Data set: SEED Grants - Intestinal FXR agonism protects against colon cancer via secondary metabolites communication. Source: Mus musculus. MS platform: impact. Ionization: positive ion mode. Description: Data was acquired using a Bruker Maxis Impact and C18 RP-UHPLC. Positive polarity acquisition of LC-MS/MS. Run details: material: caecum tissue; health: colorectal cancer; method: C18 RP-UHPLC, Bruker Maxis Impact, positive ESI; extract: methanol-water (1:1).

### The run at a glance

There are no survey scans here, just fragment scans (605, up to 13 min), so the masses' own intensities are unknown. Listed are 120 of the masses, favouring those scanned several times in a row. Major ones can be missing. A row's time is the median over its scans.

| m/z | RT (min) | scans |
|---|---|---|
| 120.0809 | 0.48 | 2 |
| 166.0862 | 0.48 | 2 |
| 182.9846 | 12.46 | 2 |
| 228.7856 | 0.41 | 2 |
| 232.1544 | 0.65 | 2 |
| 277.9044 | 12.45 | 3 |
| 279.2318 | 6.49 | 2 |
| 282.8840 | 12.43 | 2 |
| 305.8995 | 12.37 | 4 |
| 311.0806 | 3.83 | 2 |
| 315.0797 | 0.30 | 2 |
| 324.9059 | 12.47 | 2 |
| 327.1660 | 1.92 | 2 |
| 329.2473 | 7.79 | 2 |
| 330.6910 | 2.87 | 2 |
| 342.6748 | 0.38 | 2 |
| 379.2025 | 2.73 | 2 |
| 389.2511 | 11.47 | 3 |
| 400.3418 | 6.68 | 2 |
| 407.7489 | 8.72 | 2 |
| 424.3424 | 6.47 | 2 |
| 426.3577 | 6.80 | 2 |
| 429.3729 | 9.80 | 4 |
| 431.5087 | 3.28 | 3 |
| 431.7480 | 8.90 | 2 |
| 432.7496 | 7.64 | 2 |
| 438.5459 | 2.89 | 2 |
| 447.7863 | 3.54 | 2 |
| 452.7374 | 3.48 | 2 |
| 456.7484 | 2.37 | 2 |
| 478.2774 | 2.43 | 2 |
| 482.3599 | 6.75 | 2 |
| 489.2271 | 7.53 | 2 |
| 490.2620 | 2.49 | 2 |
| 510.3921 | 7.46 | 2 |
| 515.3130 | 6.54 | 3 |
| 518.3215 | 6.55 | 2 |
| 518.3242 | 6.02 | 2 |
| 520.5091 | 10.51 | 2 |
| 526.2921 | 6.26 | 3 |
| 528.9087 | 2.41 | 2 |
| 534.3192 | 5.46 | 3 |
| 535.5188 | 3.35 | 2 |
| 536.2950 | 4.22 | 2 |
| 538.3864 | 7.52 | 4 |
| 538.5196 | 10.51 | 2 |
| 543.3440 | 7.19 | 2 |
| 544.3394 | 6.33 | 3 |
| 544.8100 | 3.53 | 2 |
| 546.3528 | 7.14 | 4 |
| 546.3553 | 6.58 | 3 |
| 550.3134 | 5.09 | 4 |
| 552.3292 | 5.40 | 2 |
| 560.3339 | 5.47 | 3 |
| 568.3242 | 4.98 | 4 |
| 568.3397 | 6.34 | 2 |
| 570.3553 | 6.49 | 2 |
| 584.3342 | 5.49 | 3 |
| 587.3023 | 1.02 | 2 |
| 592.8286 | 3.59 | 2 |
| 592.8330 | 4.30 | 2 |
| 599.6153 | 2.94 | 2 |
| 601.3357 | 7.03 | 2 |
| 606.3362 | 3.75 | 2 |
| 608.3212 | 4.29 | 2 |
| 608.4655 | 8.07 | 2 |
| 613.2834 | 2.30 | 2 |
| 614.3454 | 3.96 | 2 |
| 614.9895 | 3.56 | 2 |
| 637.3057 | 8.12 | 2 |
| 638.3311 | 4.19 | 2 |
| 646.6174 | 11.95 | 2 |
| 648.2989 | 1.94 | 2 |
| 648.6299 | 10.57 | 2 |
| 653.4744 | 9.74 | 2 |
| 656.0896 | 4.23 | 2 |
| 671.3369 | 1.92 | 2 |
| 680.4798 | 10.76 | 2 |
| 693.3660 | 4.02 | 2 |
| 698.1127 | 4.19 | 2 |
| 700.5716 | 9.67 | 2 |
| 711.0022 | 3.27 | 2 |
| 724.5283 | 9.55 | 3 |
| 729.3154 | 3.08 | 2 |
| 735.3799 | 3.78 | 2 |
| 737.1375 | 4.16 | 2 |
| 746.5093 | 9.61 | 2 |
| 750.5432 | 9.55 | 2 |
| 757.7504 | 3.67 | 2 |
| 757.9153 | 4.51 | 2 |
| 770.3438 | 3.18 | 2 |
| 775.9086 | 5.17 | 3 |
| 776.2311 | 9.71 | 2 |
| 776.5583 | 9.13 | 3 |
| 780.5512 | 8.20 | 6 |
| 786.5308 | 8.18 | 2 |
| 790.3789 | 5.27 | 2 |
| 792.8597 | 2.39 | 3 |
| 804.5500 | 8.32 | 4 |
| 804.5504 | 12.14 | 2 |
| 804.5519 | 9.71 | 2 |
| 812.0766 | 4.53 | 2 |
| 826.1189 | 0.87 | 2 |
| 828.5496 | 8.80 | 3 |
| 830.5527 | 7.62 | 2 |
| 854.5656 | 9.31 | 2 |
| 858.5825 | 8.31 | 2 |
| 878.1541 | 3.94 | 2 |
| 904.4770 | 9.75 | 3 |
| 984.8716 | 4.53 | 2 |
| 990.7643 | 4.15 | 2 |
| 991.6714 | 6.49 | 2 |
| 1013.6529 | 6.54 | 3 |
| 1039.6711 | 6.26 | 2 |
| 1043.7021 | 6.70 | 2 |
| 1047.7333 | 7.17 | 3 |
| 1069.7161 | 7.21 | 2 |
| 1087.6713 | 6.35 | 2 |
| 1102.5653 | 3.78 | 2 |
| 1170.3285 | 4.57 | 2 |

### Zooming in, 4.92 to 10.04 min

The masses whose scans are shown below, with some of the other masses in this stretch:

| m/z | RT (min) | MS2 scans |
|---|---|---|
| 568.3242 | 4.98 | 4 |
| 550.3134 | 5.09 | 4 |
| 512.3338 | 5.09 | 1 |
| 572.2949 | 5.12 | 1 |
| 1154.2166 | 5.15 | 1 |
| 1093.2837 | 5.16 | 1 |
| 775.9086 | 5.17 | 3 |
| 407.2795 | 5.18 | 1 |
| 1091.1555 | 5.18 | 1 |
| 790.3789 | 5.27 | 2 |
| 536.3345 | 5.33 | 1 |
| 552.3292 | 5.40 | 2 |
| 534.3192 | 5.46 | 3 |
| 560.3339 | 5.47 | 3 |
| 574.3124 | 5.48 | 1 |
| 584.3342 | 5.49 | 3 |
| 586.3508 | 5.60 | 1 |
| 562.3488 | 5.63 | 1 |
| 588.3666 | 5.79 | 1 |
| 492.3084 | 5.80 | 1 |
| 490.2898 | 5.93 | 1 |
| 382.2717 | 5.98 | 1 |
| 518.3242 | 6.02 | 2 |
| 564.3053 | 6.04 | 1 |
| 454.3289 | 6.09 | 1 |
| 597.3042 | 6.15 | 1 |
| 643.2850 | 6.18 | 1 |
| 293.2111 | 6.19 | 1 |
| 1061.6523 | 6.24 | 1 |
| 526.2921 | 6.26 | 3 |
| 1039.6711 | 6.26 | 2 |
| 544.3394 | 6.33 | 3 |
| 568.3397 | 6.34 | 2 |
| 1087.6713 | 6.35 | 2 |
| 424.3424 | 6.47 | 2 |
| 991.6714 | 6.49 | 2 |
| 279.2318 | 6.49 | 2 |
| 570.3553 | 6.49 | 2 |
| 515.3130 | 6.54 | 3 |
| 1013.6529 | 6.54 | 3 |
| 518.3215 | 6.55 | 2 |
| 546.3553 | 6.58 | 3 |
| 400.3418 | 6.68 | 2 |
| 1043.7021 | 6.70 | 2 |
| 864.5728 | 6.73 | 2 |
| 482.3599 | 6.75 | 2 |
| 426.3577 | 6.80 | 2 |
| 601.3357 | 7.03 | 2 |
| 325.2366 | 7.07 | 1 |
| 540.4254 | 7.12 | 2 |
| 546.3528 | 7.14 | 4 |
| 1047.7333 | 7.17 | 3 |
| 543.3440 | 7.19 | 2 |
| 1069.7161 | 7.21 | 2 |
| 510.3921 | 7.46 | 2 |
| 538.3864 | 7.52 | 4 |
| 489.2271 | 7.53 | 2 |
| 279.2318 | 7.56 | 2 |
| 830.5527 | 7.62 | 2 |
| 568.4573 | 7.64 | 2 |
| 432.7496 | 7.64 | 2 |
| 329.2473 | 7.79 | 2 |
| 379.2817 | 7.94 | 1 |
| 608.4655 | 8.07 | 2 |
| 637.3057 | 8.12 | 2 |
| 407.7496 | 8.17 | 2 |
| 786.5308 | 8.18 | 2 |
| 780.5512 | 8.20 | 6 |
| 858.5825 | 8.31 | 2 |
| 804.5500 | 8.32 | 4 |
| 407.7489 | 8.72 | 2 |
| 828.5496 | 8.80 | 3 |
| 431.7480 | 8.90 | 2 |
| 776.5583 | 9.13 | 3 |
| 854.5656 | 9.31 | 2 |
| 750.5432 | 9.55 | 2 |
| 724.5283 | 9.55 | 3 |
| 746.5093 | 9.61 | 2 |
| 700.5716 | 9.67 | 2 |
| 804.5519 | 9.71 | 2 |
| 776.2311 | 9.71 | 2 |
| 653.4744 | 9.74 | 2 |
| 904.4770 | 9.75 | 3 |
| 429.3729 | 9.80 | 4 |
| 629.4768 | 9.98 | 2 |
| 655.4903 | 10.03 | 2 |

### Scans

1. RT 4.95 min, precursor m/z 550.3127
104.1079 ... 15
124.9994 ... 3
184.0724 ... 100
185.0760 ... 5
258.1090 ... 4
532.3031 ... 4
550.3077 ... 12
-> Likely formula C26H48NO9P ([M+H]+, ion C26H49NO9P+). (p = 0.87). Class: Glycerophospholipids.
Fragment ions:
  104.1079 C5H14NO+
  532.3031 C26H47NO8P+ (H2O lost)

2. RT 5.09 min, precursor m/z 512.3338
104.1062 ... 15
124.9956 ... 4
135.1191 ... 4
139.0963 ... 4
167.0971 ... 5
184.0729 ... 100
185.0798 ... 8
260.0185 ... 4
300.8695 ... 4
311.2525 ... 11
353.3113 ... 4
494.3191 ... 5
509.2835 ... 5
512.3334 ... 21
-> Likely formula C24H50NO8P ([M+H]+, ion C24H51NO8P+). (p = 0.81). Class: Glycerophospholipids.
Fragment ions:
  104.1062 C5H14NO+
  184.0729 C5H15NO4P+
  512.3334 C24H51NO8P+ precursor

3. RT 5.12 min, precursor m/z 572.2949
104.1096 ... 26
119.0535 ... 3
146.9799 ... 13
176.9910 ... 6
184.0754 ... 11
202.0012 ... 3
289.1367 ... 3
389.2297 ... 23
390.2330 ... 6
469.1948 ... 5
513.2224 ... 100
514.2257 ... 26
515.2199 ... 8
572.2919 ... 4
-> Comes out with scan 1, and the two masses fit one molecule, C26H48NO9P, as [M+H]+ there and [M+Na]+ here. That would make the ion C26H48NNaO9P+.
Fragment ions:
  146.9799 C3HNO6+•
  184.0754 C12H10NO+
  513.2224 C23H39NaO9P+ (C3H9N lost)
  572.2919 C26H48NNaO9P+ precursor

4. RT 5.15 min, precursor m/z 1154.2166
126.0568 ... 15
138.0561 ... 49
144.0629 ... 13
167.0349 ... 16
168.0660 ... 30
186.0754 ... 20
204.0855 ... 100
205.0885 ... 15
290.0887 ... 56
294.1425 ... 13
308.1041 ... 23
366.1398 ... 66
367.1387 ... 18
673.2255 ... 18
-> By mass alone: 168.0660 C8H10NO3+.

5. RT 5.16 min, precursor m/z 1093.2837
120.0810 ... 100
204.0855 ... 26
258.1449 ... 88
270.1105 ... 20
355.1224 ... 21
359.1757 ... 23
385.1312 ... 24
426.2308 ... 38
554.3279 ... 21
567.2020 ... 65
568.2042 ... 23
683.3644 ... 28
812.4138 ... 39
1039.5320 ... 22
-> By mass alone: 120.0810 C8H10N+.

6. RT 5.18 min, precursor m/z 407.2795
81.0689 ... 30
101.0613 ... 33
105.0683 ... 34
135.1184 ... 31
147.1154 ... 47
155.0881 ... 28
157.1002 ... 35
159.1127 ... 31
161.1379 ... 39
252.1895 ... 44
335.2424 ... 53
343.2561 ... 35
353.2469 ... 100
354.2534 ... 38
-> Composition C24H39O5+; not identified further. Some main peaks are unassigned, so the spectrum may be mixed.

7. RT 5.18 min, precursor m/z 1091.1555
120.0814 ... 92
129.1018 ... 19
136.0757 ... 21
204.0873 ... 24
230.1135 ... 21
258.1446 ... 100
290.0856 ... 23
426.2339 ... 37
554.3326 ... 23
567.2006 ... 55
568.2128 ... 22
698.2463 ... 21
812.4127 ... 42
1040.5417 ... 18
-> By mass alone: 136.0757 C8H10NO+, 120.0814 C8H10N+.

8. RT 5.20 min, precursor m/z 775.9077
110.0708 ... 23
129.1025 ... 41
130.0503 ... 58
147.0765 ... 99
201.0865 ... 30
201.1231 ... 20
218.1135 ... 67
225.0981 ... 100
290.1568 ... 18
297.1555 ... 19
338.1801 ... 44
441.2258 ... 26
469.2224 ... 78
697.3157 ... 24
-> By mass alone: 147.0765 C5H11N2O3+, 130.0503 C5H8NO3+, 129.1025 C6H13N2O+.

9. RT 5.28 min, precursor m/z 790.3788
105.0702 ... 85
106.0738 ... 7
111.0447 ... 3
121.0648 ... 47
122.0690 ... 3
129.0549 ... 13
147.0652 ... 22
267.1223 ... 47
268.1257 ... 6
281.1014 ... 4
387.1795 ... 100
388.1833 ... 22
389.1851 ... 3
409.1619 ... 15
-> Best ion formula, uncertain: C44H56NO12+. Another ion of the same compound would help confirm this. (p = 0.73).
Fragment ions:
  105.0702 C8H9+
  121.0648 C8H9O+
  129.0549 C6H9O3+
  147.0652 C6H11O4+
  267.1223 C14H19O5+
  281.1014 C14H17O6+
  387.1795 C22H27O6+

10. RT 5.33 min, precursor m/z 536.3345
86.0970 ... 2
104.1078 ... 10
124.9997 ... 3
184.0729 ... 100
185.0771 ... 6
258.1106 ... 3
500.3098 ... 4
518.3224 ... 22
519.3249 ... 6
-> Likely formula C26H50NO8P ([M+H]+, ion C26H51NO8P+). (p = 0.80). Class: Glycerophospholipids.
Fragment ions:
  104.1078 C5H14NO+
  184.0729 C5H15NO4P+

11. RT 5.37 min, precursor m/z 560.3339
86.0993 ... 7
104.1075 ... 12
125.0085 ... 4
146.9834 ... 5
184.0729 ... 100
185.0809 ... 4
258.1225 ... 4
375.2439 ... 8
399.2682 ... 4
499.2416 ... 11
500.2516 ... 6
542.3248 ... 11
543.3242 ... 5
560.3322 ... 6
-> A weak lead: PC 20:3, C28H50NO8P, [M+H]+. (p = 0.59).
Fragment ions:
  104.1075 C5H14NO+
  146.9834 C4H4O4P+
  184.0729 C5H15NO4P+
  542.3248 C28H49NO7P+ (H2O lost)
  560.3322 C28H51NO8P+ precursor

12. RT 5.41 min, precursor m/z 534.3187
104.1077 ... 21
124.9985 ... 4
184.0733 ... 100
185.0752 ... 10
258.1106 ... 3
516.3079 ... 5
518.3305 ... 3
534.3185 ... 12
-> A weak lead: PC 18:2, C26H48NO8P, [M+H]+. (p = 0.63).
Fragment ions:
  104.1077 C5H14NO+
  184.0733 C5H15NO4P+
  516.3079 C26H47NO7P+ (H2O lost)
  534.3185 C26H49NO8P+ precursor

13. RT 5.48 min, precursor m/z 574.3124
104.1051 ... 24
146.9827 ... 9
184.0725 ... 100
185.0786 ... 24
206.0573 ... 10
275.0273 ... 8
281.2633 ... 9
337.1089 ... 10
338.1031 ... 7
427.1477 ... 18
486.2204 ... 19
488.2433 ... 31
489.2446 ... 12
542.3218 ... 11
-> Best ion formula, uncertain: C26H50NNaO9P+. Another ion of the same compound would help confirm this.

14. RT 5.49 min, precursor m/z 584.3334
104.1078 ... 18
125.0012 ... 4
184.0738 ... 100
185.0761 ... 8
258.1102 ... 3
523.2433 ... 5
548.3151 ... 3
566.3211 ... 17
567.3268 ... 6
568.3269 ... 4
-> Likely formula C30H50NO8P ([M+H]+, ion C30H51NO8P+). (p = 0.93). Class: Glycerophospholipids.
Fragment ions:
  104.1078 C5H14NO+
  184.0738 C5H15NO4P+

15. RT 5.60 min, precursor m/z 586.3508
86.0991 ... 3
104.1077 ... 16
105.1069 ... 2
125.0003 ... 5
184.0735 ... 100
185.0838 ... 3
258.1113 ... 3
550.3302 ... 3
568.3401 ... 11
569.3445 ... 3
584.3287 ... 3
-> Likely formula C30H52NO8P ([M+H]+, ion C30H53NO8P+). (p = 0.86). Class: Glycerophospholipids.
Fragment ions:
  104.1077 C5H14NO+
  125.0003 C2H6O4P+
  184.0735 C5H15NO4P+
  568.3401 C30H51NO7P+ (H2O lost)

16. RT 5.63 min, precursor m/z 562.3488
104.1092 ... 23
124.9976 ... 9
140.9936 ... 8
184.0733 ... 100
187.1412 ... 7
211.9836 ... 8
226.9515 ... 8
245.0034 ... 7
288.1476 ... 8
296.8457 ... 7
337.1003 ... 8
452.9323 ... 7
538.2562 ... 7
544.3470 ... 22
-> A weak lead: PC 20:2, C28H52NO8P, [M+H]+. (p = 0.55).
Fragment ions:
  184.0733 C5H15NO4P+

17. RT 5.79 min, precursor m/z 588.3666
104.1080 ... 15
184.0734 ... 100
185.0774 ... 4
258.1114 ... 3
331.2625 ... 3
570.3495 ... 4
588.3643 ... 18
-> Probably PC 22:3, C30H54NO8P, as [M+H]+. (p = 0.75).
Fragment ions:
  104.1080 C5H14NO+
  184.0734 C5H15NO4P+
  588.3643 C30H55NO8P+ precursor

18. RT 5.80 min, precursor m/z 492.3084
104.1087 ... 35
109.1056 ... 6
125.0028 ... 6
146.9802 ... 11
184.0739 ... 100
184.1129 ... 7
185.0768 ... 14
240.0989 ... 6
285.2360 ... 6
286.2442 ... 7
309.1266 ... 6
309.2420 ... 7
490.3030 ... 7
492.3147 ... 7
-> Probably LPC 16:2, C24H46NO7P, as [M+H]+. (p = 0.76).
Fragment ions:
  184.0739 C5H15NO4P+
  184.1129 C13H14N+
  309.2420 C19H33O3+
  492.3147 C24H47NO7P+ precursor

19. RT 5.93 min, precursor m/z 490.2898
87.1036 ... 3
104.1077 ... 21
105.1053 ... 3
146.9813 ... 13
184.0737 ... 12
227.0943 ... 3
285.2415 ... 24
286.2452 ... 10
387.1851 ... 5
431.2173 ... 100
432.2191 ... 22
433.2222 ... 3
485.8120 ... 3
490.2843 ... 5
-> A weak lead: LPC 14:0, C22H46NO7P, [M+Na]+. (p = 0.67).
Fragment ions:
  104.1077 C5H14NO+
  146.9813 C2H5NaO4P+
  431.2173 C19H37NaO7P+ (C3H9N lost)

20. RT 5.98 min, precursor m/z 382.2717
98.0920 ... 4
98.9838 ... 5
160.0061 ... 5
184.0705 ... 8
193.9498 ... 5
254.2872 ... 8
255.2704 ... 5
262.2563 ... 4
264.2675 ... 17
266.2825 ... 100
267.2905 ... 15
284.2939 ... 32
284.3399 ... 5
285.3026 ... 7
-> Composition C18H41NO5P+; not identified further.

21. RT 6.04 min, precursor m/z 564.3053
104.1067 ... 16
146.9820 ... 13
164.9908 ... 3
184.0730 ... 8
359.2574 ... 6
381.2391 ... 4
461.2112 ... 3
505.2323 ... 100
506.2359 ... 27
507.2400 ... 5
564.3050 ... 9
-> Probably LPC 20:5, C28H48NO7P, as [M+Na]+. (p = 0.73).
Fragment ions:
  104.1067 C5H14NO+
  146.9820 C2H5NaO4P+
  359.2574 C21H36NaO3+
  505.2323 C25H39NaO7P+ (C3H9N lost)
  564.3050 C28H48NNaO7P+ precursor

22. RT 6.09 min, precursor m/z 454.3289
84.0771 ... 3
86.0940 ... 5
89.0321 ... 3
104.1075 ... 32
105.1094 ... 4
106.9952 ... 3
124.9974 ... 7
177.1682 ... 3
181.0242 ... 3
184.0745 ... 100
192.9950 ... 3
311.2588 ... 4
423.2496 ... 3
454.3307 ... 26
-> A weak lead: LPC O-14:0, C22H48NO6P, [M+H]+. A better scan would help confirm this. (p = 0.55).
Fragment ions:
  104.1075 C5H14NO+
  184.0745 C5H15NO4P+
  454.3307 C22H49NO6P+ precursor

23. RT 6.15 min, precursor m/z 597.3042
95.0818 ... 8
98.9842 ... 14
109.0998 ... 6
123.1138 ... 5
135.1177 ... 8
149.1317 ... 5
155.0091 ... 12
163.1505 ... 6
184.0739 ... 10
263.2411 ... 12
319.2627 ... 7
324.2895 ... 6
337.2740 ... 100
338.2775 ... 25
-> Best ion formula, uncertain: C27H50O12P+. (p = 0.56). Class: Glycerophospholipids.
Fragment ions:
  98.9842 H4O4P+
  135.1177 C10H15+
  149.1317 C11H17+
  319.2627 C21H35O2+
  337.2740 C21H37O3+

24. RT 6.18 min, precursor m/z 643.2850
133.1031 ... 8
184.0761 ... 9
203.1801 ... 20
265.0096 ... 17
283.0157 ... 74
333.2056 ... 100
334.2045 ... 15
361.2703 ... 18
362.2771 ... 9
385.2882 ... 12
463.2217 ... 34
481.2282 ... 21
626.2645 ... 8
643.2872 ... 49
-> A weak lead: LPI 20:4, C29H49O12P, [M+Na]+. (p = 0.59).
Fragment ions:
  203.1801 C15H23+
  265.0096 C6H11NaO8P+
  333.2056 C20H29O4+
  463.2217 C23H37NaO6P+
  643.2872 C29H49NaO12P+ precursor

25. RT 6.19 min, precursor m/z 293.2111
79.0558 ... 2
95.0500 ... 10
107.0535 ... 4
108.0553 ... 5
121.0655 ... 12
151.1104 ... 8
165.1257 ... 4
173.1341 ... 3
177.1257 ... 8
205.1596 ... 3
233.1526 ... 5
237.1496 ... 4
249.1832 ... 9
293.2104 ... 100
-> Best ion formula, uncertain: C18H29O3+.

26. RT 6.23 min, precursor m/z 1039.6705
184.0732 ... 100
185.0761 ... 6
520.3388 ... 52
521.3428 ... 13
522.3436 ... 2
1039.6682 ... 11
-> Best ion formula, uncertain: C52H101N2O14P2+. (p = 0.78). Class: Glycerophospholipids.
Fragment ions:
  184.0732 C5H15NO4P+
  1039.6682 C52H101N2O14P2+ precursor

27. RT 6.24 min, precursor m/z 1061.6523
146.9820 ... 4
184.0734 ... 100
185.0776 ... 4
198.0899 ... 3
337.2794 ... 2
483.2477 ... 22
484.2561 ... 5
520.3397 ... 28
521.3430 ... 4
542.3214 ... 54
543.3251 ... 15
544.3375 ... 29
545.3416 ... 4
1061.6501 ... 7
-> Best ion formula, uncertain: C52H100N2NaO14P2+. Some main peaks are unassigned, so the spectrum may be mixed.

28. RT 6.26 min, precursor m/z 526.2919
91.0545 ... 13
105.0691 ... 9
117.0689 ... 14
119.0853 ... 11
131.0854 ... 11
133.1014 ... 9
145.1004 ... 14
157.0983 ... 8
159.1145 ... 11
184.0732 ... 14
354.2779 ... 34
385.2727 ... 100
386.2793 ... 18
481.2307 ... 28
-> Composition C27H45NO7P+; not identified further.

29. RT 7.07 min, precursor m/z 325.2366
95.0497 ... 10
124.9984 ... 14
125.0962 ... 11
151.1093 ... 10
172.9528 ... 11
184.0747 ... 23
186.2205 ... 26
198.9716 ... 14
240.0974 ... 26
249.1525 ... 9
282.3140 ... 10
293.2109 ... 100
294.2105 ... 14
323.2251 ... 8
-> Losses from the precursor: CH4O to 293.2109. By mass alone: 125.0962 C8H13O+, 95.0497 C6H7O+.

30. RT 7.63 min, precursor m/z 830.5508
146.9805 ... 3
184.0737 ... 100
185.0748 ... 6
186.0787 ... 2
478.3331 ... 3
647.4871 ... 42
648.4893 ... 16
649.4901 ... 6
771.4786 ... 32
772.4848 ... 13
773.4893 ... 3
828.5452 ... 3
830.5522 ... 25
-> Best ion formula, uncertain: C42H82NNaO11P+. (p = 0.81).
Fragment ions:
  771.4786 C39H73NaO11P+ (C3H9N lost)

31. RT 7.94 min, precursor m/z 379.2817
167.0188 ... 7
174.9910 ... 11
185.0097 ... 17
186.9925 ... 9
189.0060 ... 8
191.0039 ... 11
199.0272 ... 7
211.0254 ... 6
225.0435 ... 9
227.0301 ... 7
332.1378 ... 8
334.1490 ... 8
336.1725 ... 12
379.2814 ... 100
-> Best ion formula, uncertain: C21H40NaO4+. Possibly formed in the source.

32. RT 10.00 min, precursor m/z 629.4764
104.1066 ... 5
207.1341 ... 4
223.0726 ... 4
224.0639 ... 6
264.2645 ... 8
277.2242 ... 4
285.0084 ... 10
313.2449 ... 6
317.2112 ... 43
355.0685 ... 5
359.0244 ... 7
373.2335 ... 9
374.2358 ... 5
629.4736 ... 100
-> Composition C37H66NaO6+; not identified further. A better scan would help confirm this.

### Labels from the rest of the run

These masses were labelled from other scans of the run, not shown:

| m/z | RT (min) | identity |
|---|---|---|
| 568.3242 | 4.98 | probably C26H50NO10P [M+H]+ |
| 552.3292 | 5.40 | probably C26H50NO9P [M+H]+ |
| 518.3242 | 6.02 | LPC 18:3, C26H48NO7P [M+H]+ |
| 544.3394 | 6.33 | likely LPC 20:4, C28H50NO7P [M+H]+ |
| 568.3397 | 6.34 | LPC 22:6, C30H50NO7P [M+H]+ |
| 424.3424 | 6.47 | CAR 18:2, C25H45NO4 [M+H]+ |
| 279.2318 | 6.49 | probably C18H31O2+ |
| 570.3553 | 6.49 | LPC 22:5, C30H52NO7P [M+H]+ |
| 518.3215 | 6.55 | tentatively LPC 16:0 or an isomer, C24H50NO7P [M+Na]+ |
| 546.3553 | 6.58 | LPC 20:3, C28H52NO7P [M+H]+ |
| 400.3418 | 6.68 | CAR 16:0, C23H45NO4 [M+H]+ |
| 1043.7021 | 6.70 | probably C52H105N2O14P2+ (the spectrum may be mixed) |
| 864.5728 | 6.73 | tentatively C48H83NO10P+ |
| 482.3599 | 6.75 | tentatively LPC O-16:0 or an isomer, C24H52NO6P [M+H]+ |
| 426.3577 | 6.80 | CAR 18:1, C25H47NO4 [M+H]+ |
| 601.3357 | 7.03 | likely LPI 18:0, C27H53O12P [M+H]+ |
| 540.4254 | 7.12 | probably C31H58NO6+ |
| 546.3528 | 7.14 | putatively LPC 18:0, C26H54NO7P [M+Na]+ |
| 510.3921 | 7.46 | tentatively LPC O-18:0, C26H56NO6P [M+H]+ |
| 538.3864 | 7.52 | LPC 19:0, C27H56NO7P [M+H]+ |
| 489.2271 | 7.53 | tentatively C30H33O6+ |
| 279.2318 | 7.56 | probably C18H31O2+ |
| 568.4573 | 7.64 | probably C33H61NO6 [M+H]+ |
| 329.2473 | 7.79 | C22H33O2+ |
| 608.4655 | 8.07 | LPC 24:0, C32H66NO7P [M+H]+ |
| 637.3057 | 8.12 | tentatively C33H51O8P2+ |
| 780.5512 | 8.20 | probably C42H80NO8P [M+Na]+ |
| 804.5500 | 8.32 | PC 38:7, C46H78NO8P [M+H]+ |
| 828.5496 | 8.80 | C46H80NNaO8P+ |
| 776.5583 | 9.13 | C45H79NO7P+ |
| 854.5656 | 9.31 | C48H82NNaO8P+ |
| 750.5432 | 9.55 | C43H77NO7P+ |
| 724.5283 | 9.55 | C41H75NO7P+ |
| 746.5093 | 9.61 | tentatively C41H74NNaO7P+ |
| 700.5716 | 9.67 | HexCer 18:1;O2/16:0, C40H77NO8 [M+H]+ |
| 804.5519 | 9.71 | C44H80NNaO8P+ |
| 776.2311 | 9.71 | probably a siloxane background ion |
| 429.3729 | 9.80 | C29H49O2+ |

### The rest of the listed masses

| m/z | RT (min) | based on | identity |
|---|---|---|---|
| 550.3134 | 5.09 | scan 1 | probably C26H48NO9P [M+H]+ |
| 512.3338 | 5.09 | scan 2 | probably C24H50NO8P [M+H]+ |
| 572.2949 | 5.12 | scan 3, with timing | probably [M+Na]+ of the molecule that gives 550.3134 (C26H48NO9P) |
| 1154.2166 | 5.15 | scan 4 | unassigned |
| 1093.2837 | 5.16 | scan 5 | unassigned |
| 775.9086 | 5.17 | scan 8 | unassigned |
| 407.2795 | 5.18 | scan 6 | probably C24H39O5+ (the spectrum may be mixed) |
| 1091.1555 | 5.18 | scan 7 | unassigned |
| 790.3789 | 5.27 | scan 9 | tentatively C44H56NO12+ |
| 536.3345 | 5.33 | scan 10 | probably C26H50NO8P [M+H]+ |
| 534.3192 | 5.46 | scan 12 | tentatively PC 18:2, C26H48NO8P [M+H]+ |
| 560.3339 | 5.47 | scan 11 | tentatively PC 20:3, C28H50NO8P [M+H]+ |
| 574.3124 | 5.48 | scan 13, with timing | probably [M+Na]+ of the molecule that gives 552.3292 (C26H50NO9P) |
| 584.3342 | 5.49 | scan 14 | probably C30H50NO8P [M+H]+ |
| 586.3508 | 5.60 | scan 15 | probably C30H52NO8P [M+H]+ |
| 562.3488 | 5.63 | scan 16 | tentatively PC 20:2, C28H52NO8P [M+H]+ |
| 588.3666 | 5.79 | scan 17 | likely PC 22:3, C30H54NO8P [M+H]+ |
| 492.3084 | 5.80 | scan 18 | likely LPC 16:2, C24H46NO7P [M+H]+ |
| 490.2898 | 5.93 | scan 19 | tentatively LPC 14:0, C22H46NO7P [M+Na]+ |
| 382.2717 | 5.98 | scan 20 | probably C18H41NO5P+ |
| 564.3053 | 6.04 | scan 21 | likely LPC 20:5, C28H48NO7P [M+Na]+ |
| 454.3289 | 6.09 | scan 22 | tentatively LPC O-14:0, C22H48NO6P [M+H]+ |
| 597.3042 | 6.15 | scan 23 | tentatively C27H50O12P+ |
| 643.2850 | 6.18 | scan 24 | tentatively LPI 20:4, C29H49O12P [M+Na]+ |
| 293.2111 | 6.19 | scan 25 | tentatively C18H29O3+ |
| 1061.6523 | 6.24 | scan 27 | tentatively C52H100N2NaO14P2+ (the spectrum may be mixed) |
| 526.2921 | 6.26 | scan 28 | probably C27H45NO7P+ |
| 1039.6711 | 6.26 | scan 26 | tentatively C52H101N2O14P2+ |
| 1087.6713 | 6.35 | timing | probably [2M+H]+ of the molecule that gives 544.3394 (likely LPC 20:4) |
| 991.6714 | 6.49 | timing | probably [2M+H]+ of the molecule that gives 518.3215 (tentatively LPC 16:0 or an isomer) |
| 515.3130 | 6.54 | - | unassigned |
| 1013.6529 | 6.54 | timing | probably [2M+Na]+ of the molecule that gives 518.3215 (tentatively LPC 16:0 or an isomer) |
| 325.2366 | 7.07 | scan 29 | unassigned |
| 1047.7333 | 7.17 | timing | probably [2M+H]+ of the molecule that gives 546.3528 (putatively LPC 18:0) |
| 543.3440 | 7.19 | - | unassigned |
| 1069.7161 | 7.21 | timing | probably [2M+Na]+ of the molecule that gives 546.3528 (putatively LPC 18:0) |
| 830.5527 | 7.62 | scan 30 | tentatively C42H82NNaO11P+ |
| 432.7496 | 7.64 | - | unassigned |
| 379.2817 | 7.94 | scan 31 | tentatively C21H40NaO4+ |
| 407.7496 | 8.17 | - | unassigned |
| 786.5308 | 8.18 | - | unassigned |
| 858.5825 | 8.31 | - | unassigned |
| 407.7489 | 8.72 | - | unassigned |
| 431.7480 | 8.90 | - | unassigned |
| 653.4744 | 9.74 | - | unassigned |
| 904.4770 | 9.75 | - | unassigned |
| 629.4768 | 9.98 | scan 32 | probably C37H66NaO6+ |
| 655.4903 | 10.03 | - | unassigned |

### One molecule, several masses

- At 5.09 min, 2 masses probably come from one molecule, C26H48NO9P: 550.3134 [M+H]+ and 572.2949 [M+Na]+.
- At 5.40 min, 2 masses probably come from one molecule, C26H50NO9P: 552.3292 [M+H]+ and 574.3124 [M+Na]+.
- At 6.33 min, 2 masses probably come from one molecule, likely LPC 20:4 (C28H50NO7P): 544.3394 [M+H]+ and 1087.6713 [2M+H]+.
- At 6.55 min, 3 masses probably come from one molecule, tentatively LPC 16:0 or an isomer (C24H50NO7P): 518.3215 [M+Na]+, 991.6714 [2M+H]+ and 1013.6529 [2M+Na]+.
- At 7.14 min, 3 masses probably come from one molecule, putatively LPC 18:0 (C26H54NO7P): 546.3528 [M+Na]+, 1047.7333 [2M+H]+ and 1069.7161 [2M+Na]+.